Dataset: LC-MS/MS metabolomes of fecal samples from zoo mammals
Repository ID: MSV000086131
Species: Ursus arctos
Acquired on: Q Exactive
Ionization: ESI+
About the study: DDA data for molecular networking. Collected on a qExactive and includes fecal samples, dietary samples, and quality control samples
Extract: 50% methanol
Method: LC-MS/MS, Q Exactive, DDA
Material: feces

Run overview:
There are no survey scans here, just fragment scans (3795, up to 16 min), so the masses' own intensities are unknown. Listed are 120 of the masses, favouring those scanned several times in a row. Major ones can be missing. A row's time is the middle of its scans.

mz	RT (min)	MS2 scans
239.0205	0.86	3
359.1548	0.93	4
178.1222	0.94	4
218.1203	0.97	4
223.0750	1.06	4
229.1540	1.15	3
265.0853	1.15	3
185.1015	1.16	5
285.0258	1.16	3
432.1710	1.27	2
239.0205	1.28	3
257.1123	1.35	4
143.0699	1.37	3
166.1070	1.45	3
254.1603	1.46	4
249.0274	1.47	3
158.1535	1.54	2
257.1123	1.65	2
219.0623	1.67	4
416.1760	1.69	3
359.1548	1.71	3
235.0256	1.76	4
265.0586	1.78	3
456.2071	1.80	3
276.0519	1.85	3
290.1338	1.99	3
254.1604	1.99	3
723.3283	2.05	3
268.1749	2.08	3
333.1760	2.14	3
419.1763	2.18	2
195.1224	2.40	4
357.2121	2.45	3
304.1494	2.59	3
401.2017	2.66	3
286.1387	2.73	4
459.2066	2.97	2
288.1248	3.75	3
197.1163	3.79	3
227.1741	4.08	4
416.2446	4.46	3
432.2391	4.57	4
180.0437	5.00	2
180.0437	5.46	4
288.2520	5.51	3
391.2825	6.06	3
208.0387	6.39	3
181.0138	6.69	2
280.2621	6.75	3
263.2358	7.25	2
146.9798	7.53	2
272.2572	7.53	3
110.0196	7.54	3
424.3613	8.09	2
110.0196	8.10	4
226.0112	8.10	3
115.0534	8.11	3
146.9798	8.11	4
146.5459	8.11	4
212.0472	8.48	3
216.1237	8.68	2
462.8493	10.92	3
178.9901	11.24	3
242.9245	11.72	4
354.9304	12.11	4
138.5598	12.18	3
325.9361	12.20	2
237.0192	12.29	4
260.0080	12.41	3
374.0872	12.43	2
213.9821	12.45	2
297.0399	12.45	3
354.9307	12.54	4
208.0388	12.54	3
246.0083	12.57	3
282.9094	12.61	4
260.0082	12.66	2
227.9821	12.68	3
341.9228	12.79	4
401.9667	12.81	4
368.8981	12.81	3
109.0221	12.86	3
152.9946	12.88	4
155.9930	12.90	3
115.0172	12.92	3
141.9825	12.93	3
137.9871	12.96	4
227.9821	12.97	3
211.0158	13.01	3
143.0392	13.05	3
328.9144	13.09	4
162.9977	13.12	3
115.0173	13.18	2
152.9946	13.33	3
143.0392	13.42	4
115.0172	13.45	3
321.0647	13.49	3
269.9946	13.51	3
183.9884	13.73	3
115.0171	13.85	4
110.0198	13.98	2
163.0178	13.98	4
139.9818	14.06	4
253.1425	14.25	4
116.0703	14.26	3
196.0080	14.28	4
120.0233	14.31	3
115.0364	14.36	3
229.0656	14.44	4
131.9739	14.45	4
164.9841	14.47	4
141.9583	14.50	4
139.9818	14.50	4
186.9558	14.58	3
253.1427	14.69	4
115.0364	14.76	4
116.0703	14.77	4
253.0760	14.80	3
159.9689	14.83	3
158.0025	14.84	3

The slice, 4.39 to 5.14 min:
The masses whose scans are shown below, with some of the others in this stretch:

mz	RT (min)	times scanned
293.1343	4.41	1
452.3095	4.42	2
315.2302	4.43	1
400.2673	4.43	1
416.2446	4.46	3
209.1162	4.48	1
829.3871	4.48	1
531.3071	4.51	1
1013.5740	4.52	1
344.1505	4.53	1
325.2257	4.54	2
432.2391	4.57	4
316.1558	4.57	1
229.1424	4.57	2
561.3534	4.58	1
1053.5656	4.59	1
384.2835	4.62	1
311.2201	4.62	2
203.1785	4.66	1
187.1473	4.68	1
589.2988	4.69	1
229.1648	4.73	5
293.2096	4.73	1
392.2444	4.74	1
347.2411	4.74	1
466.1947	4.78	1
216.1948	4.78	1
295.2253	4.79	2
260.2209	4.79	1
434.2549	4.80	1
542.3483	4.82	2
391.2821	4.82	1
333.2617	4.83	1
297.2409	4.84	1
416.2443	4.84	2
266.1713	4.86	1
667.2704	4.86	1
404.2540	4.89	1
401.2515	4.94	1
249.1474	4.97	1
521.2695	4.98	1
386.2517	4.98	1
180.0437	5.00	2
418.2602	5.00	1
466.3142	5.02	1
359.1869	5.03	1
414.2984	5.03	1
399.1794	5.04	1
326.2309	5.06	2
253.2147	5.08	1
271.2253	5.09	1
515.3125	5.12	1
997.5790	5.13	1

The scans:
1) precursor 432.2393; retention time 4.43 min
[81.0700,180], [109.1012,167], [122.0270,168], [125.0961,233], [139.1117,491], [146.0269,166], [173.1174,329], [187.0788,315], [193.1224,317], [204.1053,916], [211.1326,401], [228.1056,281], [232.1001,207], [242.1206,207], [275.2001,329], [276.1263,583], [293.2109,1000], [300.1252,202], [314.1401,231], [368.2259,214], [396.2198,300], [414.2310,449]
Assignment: Ion formula probably C21H38NO6S+. Confidence 0.69.
Peak assignments:
- 81.0700 C6H9+
- 109.1012 C8H13+
- 122.0270 C3H8NO2S+
- 125.0961 C8H13O+
- 139.1117 C9H15O+
- 146.0269 C5H8NO2S+
- 173.1174 C9H17O3+
- 187.0788 C9H15O2S+
- 193.1224 C12H17O2+
- 204.1053 C9H18NO2S+
- 211.1326 C12H19O3+
- 228.1056 C11H18NO2S+
- 232.1001 C10H18NO3S+
- 242.1206 C12H20NO2S+
- 275.2001 C18H27O2+
- 276.1263 C12H22NO4S+
- 293.2109 C18H29O3+
- 300.1252 C14H22NO4S+
- 368.2259 C20H34NO3S+
- 396.2198 C21H34NO4S+
- 414.2310 C21H36NO5S+

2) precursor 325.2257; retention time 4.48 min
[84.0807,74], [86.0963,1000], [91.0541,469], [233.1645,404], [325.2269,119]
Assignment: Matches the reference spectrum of Denatonium. Formula C21H29N2O, ion [M]+, structure CC[N+](CC)(CC(=O)Nc1c(C)cccc1C)Cc1ccccc1.
Peak assignments:
- 84.0807 C5H10N+
- 86.0963 C5H12N+
- 91.0541 C7H7+ benzyl/tropylium
- 233.1645 C14H21N2O+
- 325.2269 precursor

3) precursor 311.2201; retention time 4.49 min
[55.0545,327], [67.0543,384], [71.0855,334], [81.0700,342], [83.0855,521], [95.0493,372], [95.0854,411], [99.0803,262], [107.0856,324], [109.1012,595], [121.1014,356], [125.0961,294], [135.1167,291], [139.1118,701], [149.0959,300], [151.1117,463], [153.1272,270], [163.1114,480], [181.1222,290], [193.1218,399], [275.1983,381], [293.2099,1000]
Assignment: Level 4: C18H31O4+.
Peak assignments:
- 55.0545 C4H7+
- 67.0543 C5H7+
- 71.0855 C5H11+
- 81.0700 C6H9+
- 83.0855 C6H11+
- 95.0493 C6H7O+
- 95.0854 C7H11+
- 99.0803 C6H11O+
- 107.0856 C8H11+
- 109.1012 C8H13+
- 121.1014 C9H13+
- 125.0961 C8H13O+
- 135.1167 C10H15+
- 139.1118 C9H15O+
- 149.0959 C10H13O+
- 151.1117 C10H15O+
- 153.1272 C10H17O+
- 163.1114 C11H15O+
- 181.1222 C11H17O2+
- 193.1218 C12H17O2+
- 293.2099 C18H29O3+

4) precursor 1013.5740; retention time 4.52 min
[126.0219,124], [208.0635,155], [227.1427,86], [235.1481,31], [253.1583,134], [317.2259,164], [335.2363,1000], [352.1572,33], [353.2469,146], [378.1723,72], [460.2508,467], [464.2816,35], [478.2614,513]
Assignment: Ion formula probably C52H89N2O13S2+. This ion alone may not settle the call. Confidence 0.84.
Peak assignments:
- 126.0219 C2H8NO3S+
- 208.0635 C7H14NO4S+
- 227.1427 C16H19O+
- 378.1723 C20H28NO4S+
- 460.2508 C26H38NO4S+

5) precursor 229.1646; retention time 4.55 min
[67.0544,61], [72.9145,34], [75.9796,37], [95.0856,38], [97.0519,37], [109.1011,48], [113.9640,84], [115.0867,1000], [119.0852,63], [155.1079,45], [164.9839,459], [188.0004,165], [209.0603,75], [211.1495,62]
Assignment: Ion formula C10H21N4O2+; adduct and structure open. Confidence 0.99.
Peak assignments:
- 67.0544 C5H7+
- 109.1011 C8H13+
- 115.0867 C5H11N2O+

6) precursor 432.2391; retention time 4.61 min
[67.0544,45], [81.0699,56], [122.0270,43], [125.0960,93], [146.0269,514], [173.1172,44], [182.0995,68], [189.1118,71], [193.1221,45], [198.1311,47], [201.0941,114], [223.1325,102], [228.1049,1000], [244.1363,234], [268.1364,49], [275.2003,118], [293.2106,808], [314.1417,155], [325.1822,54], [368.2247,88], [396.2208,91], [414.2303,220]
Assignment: Ion C21H38NO6S+, likely [M+H]+ of C21H37NO6S; structure open. Confidence 0.91.
Ranked candidates for C21H37NO6S [M+H]+:
- 0.13 CCCCCC(O)C(C=CC(=O)CCCCCCCC(=O)O)SCC(N)C(=O)O (in silico)
- 0.07 CCCCCC1OC1C(CC(=O)CCCCCCCC(=O)O)SCC(N)C(=O)O (in silico)
- 0.80 not listed
Peak assignments:
- 67.0544 C5H7+
- 81.0699 C6H9+
- 122.0270 C3H8NO2S+
- 125.0960 C8H13O+
- 146.0269 C5H8NO2S+
- 173.1172 C9H17O3+
- 182.0995 C10H16NS+
- 189.1118 C9H17O4+
- 193.1221 C12H17O2+
- 198.1311 C11H20NS+
- 201.0941 C10H17O2S+
- 223.1325 C13H19O3+
- 228.1049 C11H18NO2S+
- 244.1363 C12H22NO2S+
- 268.1364 C14H22NO2S+
- 275.2003 C18H27O2+
- 293.2106 C18H29O3+
- 314.1417 C15H24NO4S+
- 325.1822 C18H29O3S+
- 368.2247 C20H34NO3S+
- 396.2208 C21H34NO4S+
- 414.2303 C21H36NO5S+

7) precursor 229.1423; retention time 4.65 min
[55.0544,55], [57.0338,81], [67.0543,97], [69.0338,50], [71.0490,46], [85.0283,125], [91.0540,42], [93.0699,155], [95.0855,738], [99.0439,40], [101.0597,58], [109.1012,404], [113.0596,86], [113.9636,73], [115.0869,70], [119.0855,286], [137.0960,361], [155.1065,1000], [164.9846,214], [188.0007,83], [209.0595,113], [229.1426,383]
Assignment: Ion C12H21O4+, likely [M+H]+ of C12H20O4; structure open. Confidence 0.94.
Peak assignments:
- 55.0544 C4H7+
- 57.0338 C3H5O+
- 67.0543 C5H7+
- 69.0338 C4H5O+
- 71.0490 C4H7O+
- 85.0283 C4H5O2+
- 91.0540 C7H7+
- 93.0699 C7H9+
- 95.0855 C7H11+
- 99.0439 C5H7O2+
- 101.0597 C5H9O2+
- 109.1012 C8H13+
- 113.0596 C6H9O2+
- 119.0855 C9H11+
- 137.0960 C9H13O+
- 155.1065 C9H15O2+
- 229.1426 precursor

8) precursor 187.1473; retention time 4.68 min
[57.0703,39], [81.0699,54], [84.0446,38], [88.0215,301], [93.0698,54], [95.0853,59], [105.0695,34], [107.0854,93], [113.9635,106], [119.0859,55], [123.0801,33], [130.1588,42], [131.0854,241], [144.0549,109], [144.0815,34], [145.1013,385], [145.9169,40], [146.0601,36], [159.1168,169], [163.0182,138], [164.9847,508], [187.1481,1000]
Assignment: Ion formula C14H19+; adduct and structure open. This scan alone may not settle the call.

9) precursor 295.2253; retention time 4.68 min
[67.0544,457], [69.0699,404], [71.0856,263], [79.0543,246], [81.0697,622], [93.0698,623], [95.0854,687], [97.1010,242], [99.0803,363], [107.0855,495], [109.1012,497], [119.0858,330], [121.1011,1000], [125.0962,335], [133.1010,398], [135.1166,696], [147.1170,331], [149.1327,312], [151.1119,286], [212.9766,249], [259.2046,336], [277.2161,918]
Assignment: Ion formula C18H31O3+; adduct and structure open. Confidence 1.00.
Peak assignments:
- 67.0544 C5H7+
- 69.0699 C5H9+
- 71.0856 C5H11+
- 79.0543 C6H7+
- 81.0697 C6H9+
- 93.0698 C7H9+
- 95.0854 C7H11+
- 97.1010 C7H13+
- 99.0803 C6H11O+
- 107.0855 C8H11+
- 109.1012 C8H13+
- 119.0858 C9H11+
- 121.1011 C9H13+
- 125.0962 C8H13O+
- 133.1010 C10H13+
- 135.1166 C10H15+
- 147.1170 C11H15+
- 149.1327 C11H17+
- 151.1119 C10H15O+
- 259.2046 C18H27O+
- 277.2161 C18H29O2+

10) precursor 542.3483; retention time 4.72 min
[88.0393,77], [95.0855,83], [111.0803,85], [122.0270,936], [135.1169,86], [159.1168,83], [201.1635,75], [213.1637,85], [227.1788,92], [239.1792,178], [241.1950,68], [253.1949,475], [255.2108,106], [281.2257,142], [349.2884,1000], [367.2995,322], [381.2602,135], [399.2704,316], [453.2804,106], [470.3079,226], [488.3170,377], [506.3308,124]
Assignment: Ion C29H52NO6S+, likely [M+H]+ of C29H51NO6S; structure open. Confidence 0.98. Likely class: Steroids and steroid derivatives.
Peak assignments:
- 88.0393 C3H6NO2+
- 95.0855 C7H11+
- 111.0803 C7H11O+
- 122.0270 C3H8NO2S+
- 135.1169 C10H15+
- 159.1168 C12H15+
- 201.1635 C15H21+
- 213.1637 C16H21+
- 227.1788 C17H23+
- 239.1792 C18H23+
- 241.1950 C18H25+
- 253.1949 C19H25+
- 255.2108 C19H27+
- 281.2257 C21H29+
- 349.2884 C26H37+
- 367.2995 C26H39O+
- 381.2602 C26H37S+
- 399.2704 C26H39OS+
- 453.2804 C29H41O2S+
- 470.3079 C29H44NO2S+
- 506.3308 C29H48NO4S+

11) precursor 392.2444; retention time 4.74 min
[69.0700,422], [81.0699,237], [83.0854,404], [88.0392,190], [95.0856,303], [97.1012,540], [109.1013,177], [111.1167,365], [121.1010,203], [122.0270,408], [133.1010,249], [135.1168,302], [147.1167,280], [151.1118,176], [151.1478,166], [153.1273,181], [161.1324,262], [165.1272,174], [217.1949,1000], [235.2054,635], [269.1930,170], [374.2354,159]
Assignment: Mass differences fit H2O to 374.2354. Formula candidates: C19H38NO5S+, score 0.88; C22H35ClN3O+, score 0.12. Top candidate: [M+H]+ of C19H37NO5S. If C19H38NO5S+: assigned product ions: 374.2354 C19H36NO4S+, 269.1930 C16H29OS+, 235.2054 C16H27O+, 217.1949 C16H25+, 165.1272 C11H17O+, 161.1324 C12H17+, 153.1273 C10H17O+, 151.1478 C11H19+, 151.1118 C10H15O+, 147.1167 C11H15+, 135.1168 C10H15+, 133.1010 C10H13+, 122.0270 C3H8NO2S+, 121.1010 C9H13+, 111.1167 C8H15+, 109.1013 C8H13+, 97.1012 C7H13+, 95.0856 C7H11+, 88.0392 C3H6NO2+, 83.0854 C6H11+, 81.0699 C6H9+, 69.0700 C5H9+.

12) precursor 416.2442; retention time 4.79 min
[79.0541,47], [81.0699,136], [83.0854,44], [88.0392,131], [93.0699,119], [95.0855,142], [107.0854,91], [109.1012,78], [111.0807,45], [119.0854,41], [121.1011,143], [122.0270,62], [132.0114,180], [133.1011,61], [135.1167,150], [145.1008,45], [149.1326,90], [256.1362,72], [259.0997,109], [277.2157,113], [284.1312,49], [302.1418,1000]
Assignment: Formula C21H37NO5S ([M+H]+), rings plus double bonds: 4. No structure assigned.
Peak assignments:
- 79.0541 C6H7+
- 81.0699 C6H9+
- 83.0854 C6H11+
- 88.0392 C3H6NO2+
- 93.0699 C7H9+
- 95.0855 C7H11+
- 107.0854 C8H11+
- 109.1012 C8H13+
- 111.0807 C7H11O+
- 119.0854 C9H11+
- 121.1011 C9H13+
- 122.0270 C3H8NO2S+
- 132.0114 C4H6NO2S+
- 133.1011 C10H13+
- 135.1167 C10H15+
- 145.1008 C11H13+
- 149.1326 C11H17+
- 256.1362 C13H22NO2S+
- 259.0997 C12H19O4S+
- 277.2157 C18H29O2+
- 284.1312 C14H22NO3S+
- 302.1418 C14H24NO4S+

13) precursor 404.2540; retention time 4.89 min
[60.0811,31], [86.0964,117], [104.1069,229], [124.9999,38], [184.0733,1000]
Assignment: Formula candidates: C20H39NO5P+, score 0.63. Top candidate: [M+H]+ of C20H38NO5P. If C20H39NO5P+: fragment formulas: 184.0733 C5H15NO4P+, 104.1069 C5H14NO+, 86.0964 C5H12N+.

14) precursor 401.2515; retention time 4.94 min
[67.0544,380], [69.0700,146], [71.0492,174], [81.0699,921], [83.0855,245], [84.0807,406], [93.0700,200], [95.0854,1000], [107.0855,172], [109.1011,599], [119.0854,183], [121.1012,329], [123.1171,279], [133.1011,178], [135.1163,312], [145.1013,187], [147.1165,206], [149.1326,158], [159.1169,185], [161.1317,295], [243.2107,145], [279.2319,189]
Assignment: Low-mass fragments fit 159.1169 C12H15+, 149.1326 C11H17+, 147.1165 C11H15+, 145.1013 C11H13+, 135.1163 C10H15+, 133.1011 C10H13+, 123.1171 C9H15+, 121.1012 C9H13+, 119.0854 C9H11+, 109.1011 C8H13+, 107.0855 C8H11+, 95.0854 C7H11+, 93.0700 C7H9+, 84.0807 C5H10N+, 83.0855 C6H11+, 81.0699 C6H9+, 71.0492 C4H7O+, 69.0700 C5H9+, 67.0544 C5H7+. Often a marker: 84.0807 (lysine or pipecolate immonium); isomers are possible.

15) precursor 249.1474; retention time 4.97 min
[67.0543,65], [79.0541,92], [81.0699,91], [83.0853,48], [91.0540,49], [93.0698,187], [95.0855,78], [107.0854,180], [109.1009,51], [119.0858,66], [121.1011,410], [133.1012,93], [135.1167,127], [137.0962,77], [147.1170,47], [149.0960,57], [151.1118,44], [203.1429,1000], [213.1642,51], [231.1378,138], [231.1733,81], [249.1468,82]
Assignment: Ion C15H21O3+, likely [M+H]+ of C15H20O3; structure open. Confidence 0.86.
Peak assignments:
- 67.0543 C5H7+
- 79.0541 C6H7+
- 81.0699 C6H9+
- 83.0853 C6H11+
- 91.0540 C7H7+
- 93.0698 C7H9+
- 95.0855 C7H11+
- 107.0854 C8H11+
- 109.1009 C8H13+
- 119.0858 C9H11+
- 121.1011 C9H13+
- 133.1012 C10H13+
- 135.1167 C10H15+
- 137.0962 C9H13O+
- 147.1170 C11H15+
- 149.0960 C10H13O+
- 151.1118 C10H15O+
- 203.1429 C14H19O+
- 231.1378 C15H19O2+
- 249.1468 precursor

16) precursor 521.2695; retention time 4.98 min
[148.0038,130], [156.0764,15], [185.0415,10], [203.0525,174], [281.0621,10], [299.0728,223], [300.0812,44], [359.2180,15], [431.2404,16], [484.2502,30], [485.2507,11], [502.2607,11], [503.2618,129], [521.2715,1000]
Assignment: Ion C26H42NaO9+, likely [M+Na]+ of C26H42O9; structure open. Confidence 0.95.
Peak assignments:
- 185.0415 C6H10NaO5+
- 203.0525 C6H12NaO6+
- 281.0621 C11H14NaO7+
- 299.0728 C11H16NaO8+
- 359.2180 C20H32NaO4+
- 431.2404 C23H36NaO6+
- 503.2618 C26H40NaO8+
- 521.2715 precursor

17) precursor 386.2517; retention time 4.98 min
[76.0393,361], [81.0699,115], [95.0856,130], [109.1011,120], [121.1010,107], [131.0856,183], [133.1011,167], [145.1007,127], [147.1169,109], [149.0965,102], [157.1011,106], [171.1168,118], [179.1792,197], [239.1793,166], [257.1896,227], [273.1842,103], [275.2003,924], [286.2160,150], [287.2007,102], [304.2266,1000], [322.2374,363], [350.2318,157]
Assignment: Ion C20H36NO6+, likely [M+H]+ of C20H35NO6; structure open. Confidence 0.95. Likely class: Carboxylic acids and derivatives.
Peak assignments:
- 76.0393 C2H6NO2+
- 81.0699 C6H9+
- 95.0856 C7H11+
- 109.1011 C8H13+
- 121.1010 C9H13+
- 131.0856 C10H11+
- 133.1011 C10H13+
- 145.1007 C11H13+
- 147.1169 C11H15+
- 149.0965 C10H13O+
- 157.1011 C12H13+
- 171.1168 C13H15+
- 179.1792 C13H23+
- 239.1793 C18H23+
- 257.1896 C18H25O+
- 273.1842 C18H25O2+
- 275.2003 C18H27O2+
- 286.2160 C19H28NO+
- 287.2007 C19H27O2+
- 304.2266 C19H30NO2+
- 322.2374 C19H32NO3+
- 350.2318 C20H32NO4+

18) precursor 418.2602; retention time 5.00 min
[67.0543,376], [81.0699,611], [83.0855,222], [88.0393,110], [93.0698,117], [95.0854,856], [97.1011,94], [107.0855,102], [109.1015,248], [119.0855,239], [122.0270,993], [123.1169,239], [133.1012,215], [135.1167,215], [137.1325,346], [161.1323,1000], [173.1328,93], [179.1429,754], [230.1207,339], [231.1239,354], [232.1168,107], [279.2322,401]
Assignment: Ion C21H40NO5S+, likely [M+H]+ of C21H39NO5S; structure open. Confidence 0.94.
Peak assignments:
- 67.0543 C5H7+
- 81.0699 C6H9+
- 83.0855 C6H11+
- 88.0393 C3H6NO2+
- 93.0698 C7H9+
- 95.0854 C7H11+
- 97.1011 C7H13+
- 107.0855 C8H11+
- 109.1015 C8H13+
- 119.0855 C9H11+
- 122.0270 C3H8NO2S+
- 123.1169 C9H15+
- 133.1012 C10H13+
- 135.1167 C10H15+
- 137.1325 C10H17+
- 161.1323 C12H17+
- 173.1328 C13H17+
- 179.1429 C12H19O+
- 230.1207 C11H20NO2S+
- 232.1168 C10H18NO5+
- 279.2322 C18H31O2+

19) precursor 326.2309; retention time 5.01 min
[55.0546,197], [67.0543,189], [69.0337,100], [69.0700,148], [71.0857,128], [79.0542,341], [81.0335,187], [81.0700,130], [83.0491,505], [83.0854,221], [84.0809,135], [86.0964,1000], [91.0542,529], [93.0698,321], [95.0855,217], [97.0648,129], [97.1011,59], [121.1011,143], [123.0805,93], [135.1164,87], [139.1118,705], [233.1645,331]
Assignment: Ion formula C18H32NO4+; adduct and structure open. Confidence 0.99.
Peak assignments:
- 55.0546 C4H7+
- 67.0543 C5H7+
- 69.0337 C4H5O+
- 69.0700 C5H9+
- 71.0857 C5H11+
- 79.0542 C6H7+
- 81.0335 C5H5O+
- 81.0700 C6H9+
- 83.0491 C5H7O+
- 83.0854 C6H11+
- 84.0809 C5H10N+
- 86.0964 C5H12N+
- 91.0542 C7H7+
- 93.0698 C7H9+
- 95.0855 C7H11+
- 97.0648 C6H9O+
- 97.1011 C7H13+
- 121.1011 C9H13+
- 123.0805 C8H11O+
- 135.1164 C10H15+
- 139.1118 C9H15O+

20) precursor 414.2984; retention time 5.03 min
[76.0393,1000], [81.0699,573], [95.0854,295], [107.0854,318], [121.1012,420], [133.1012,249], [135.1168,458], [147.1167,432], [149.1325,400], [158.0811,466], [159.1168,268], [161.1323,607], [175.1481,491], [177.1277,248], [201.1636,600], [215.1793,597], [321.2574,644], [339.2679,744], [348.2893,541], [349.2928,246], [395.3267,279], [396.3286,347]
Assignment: Ion formula C26H40NO3+; adduct and structure open. Confidence 1.00. Likely class: Steroids and steroid derivatives.
Peak assignments:
- 76.0393 C2H6NO2+
- 81.0699 C6H9+
- 95.0854 C7H11+
- 107.0854 C8H11+
- 121.1012 C9H13+
- 133.1012 C10H13+
- 135.1168 C10H15+
- 147.1167 C11H15+
- 149.1325 C11H17+
- 158.0811 C7H12NO3+
- 159.1168 C12H15+
- 161.1323 C12H17+
- 175.1481 C13H19+
- 177.1277 C12H17O+
- 201.1636 C15H21+
- 215.1793 C16H23+
- 321.2574 C24H33+
- 339.2679 C24H35O+
- 348.2893 C22H38NO2+

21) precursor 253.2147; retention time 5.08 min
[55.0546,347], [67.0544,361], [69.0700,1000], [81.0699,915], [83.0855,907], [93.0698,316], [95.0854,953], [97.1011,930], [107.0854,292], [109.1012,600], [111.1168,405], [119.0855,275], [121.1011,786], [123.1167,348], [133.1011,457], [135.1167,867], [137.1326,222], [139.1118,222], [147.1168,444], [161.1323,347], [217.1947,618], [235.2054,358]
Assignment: Ion formula C16H29O2+; adduct and structure open. Confidence 1.00. Likely class: Fatty Acyls.
Peak assignments:
- 55.0546 C4H7+
- 67.0544 C5H7+
- 69.0700 C5H9+
- 81.0699 C6H9+
- 83.0855 C6H11+
- 93.0698 C7H9+
- 95.0854 C7H11+
- 97.1011 C7H13+
- 107.0854 C8H11+
- 109.1012 C8H13+
- 111.1168 C8H15+
- 119.0855 C9H11+
- 121.1011 C9H13+
- 123.1167 C9H15+
- 133.1011 C10H13+
- 135.1167 C10H15+
- 137.1326 C10H17+
- 139.1118 C9H15O+
- 217.1947 C16H25+
- 235.2054 C16H27O+

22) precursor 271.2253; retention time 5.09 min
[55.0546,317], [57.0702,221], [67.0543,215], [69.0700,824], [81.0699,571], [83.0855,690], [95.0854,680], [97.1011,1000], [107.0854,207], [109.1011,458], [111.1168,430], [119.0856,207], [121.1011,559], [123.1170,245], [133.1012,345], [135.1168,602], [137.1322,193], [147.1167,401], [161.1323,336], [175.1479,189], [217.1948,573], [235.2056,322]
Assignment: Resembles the [M+H]+ spectrum of 16-hydroxypalmitic acid (O=C(O)CCCCCCCCCCCCCCCO, m/z 273.2424); the precursor differs by -H2. That gives C16H30O3 ([M+H]+). Reads as two fewer hydrogens (one more ring or double bond). Treat the relationship as a lead only.
Peak assignments:
- 55.0546 C4H7+
- 57.0702 C4H9+
- 67.0543 C5H7+
- 69.0700 C5H9+
- 81.0699 C6H9+
- 83.0855 C6H11+
- 95.0854 C7H11+
- 97.1011 C7H13+
- 107.0854 C8H11+
- 109.1011 C8H13+
- 111.1168 C8H15+
- 119.0856 C9H11+
- 121.1011 C9H13+
- 123.1170 C9H15+
- 133.1012 C10H13+
- 135.1168 C10H15+
- 137.1322 C10H17+
- 147.1167 C11H15+
- 175.1479 C13H19+
- 217.1948 C16H25+
- 235.2056 C16H27O+

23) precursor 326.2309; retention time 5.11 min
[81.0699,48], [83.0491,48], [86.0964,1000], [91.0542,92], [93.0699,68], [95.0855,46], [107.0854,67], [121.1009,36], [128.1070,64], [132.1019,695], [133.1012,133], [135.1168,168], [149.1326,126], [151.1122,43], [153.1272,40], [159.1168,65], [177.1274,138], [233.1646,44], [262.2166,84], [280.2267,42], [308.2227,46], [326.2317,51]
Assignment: Level 3: related to the [M+H]+ ion of JA-L-Ile, CCC=CCC1C(=O)CCC1CC(=O)NC(C(=O)O)C(C)CC, with +H2 (+2.0157 Da). So [M+H]+ of C18H31NO4. The formula is firmer than the structure.
Peak assignments:
- 81.0699 C6H9+
- 83.0491 C5H7O+
- 86.0964 C5H12N+
- 91.0542 C7H7+
- 93.0699 C7H9+
- 95.0855 C7H11+
- 107.0854 C8H11+
- 121.1009 C9H13+
- 128.1070 C7H14NO+
- 132.1019 C6H14NO2+
- 133.1012 C10H13+
- 135.1168 C10H15+
- 149.1326 C11H17+
- 151.1122 C10H15O+
- 153.1272 C10H17O+
- 177.1274 C12H17O+
- 262.2166 C17H28NO+
- 280.2267 C17H30NO2+
- 308.2227 C18H30NO3+
- 326.2317 precursor

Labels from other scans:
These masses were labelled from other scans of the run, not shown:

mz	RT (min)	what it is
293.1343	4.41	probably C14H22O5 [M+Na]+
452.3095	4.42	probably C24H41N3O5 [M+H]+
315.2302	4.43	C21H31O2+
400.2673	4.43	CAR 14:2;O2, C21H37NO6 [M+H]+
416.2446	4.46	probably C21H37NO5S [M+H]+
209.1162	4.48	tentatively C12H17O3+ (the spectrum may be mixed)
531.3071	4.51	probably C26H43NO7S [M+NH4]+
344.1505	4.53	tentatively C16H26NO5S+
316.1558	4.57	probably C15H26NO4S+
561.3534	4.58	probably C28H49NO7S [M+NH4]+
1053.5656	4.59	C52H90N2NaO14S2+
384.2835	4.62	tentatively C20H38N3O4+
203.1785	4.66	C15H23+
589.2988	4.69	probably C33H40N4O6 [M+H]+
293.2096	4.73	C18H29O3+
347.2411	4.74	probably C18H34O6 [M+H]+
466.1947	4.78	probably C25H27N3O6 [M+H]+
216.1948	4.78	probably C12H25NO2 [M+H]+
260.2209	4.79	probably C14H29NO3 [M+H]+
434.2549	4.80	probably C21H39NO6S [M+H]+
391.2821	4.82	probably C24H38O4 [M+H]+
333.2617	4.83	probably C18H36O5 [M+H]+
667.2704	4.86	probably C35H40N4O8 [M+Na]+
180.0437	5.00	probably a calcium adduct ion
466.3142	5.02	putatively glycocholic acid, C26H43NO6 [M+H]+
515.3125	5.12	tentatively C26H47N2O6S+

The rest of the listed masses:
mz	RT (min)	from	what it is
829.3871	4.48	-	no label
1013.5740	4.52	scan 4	tentatively C52H89N2O13S2+
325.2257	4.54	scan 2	putatively Denatonium, C21H29N2O [M]+, usually a lab contaminant
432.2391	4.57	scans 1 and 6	probably C21H37NO6S [M+H]+
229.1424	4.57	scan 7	probably C12H20O4 [M+H]+
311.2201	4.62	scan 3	C18H31O4+
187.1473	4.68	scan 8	probably C14H19+
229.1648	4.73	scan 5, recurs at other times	C10H21N4O2+ (perhaps background, or a peak's tail)
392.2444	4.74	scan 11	no label
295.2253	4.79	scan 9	C18H31O3+
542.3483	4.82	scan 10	probably C29H51NO6S [M+H]+
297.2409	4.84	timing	probably [M+H-2H2O]+ of the molecule that gives 333.2617 (C18H36O5)
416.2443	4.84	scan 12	probably C21H37NO5S [M+H]+
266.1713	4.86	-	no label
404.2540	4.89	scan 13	no label
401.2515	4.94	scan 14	no label
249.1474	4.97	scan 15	probably C15H20O3 [M+H]+
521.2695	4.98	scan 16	probably C26H42O9 [M+Na]+
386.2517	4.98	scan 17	probably C20H35NO6 [M+H]+
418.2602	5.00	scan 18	probably C21H39NO5S [M+H]+
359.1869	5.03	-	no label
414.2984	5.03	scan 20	C26H40NO3+
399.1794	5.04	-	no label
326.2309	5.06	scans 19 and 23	probably C18H31NO4 [M+H]+
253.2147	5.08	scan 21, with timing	probably [M+H-H2O]+ of the molecule that gives 271.2253 (C16H30O3)
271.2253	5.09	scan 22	probably C16H30O3 [M+H]+
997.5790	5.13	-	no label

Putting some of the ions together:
- At 4.83 min, 2 masses probably come from one molecule, C18H36O5: 333.2617 [M+H]+ and 297.2409 [M+H-2H2O]+.
- At 5.09 min, 2 masses probably come from one molecule, C16H30O3: 271.2253 [M+H]+ and 253.2147 [M+H-H2O]+.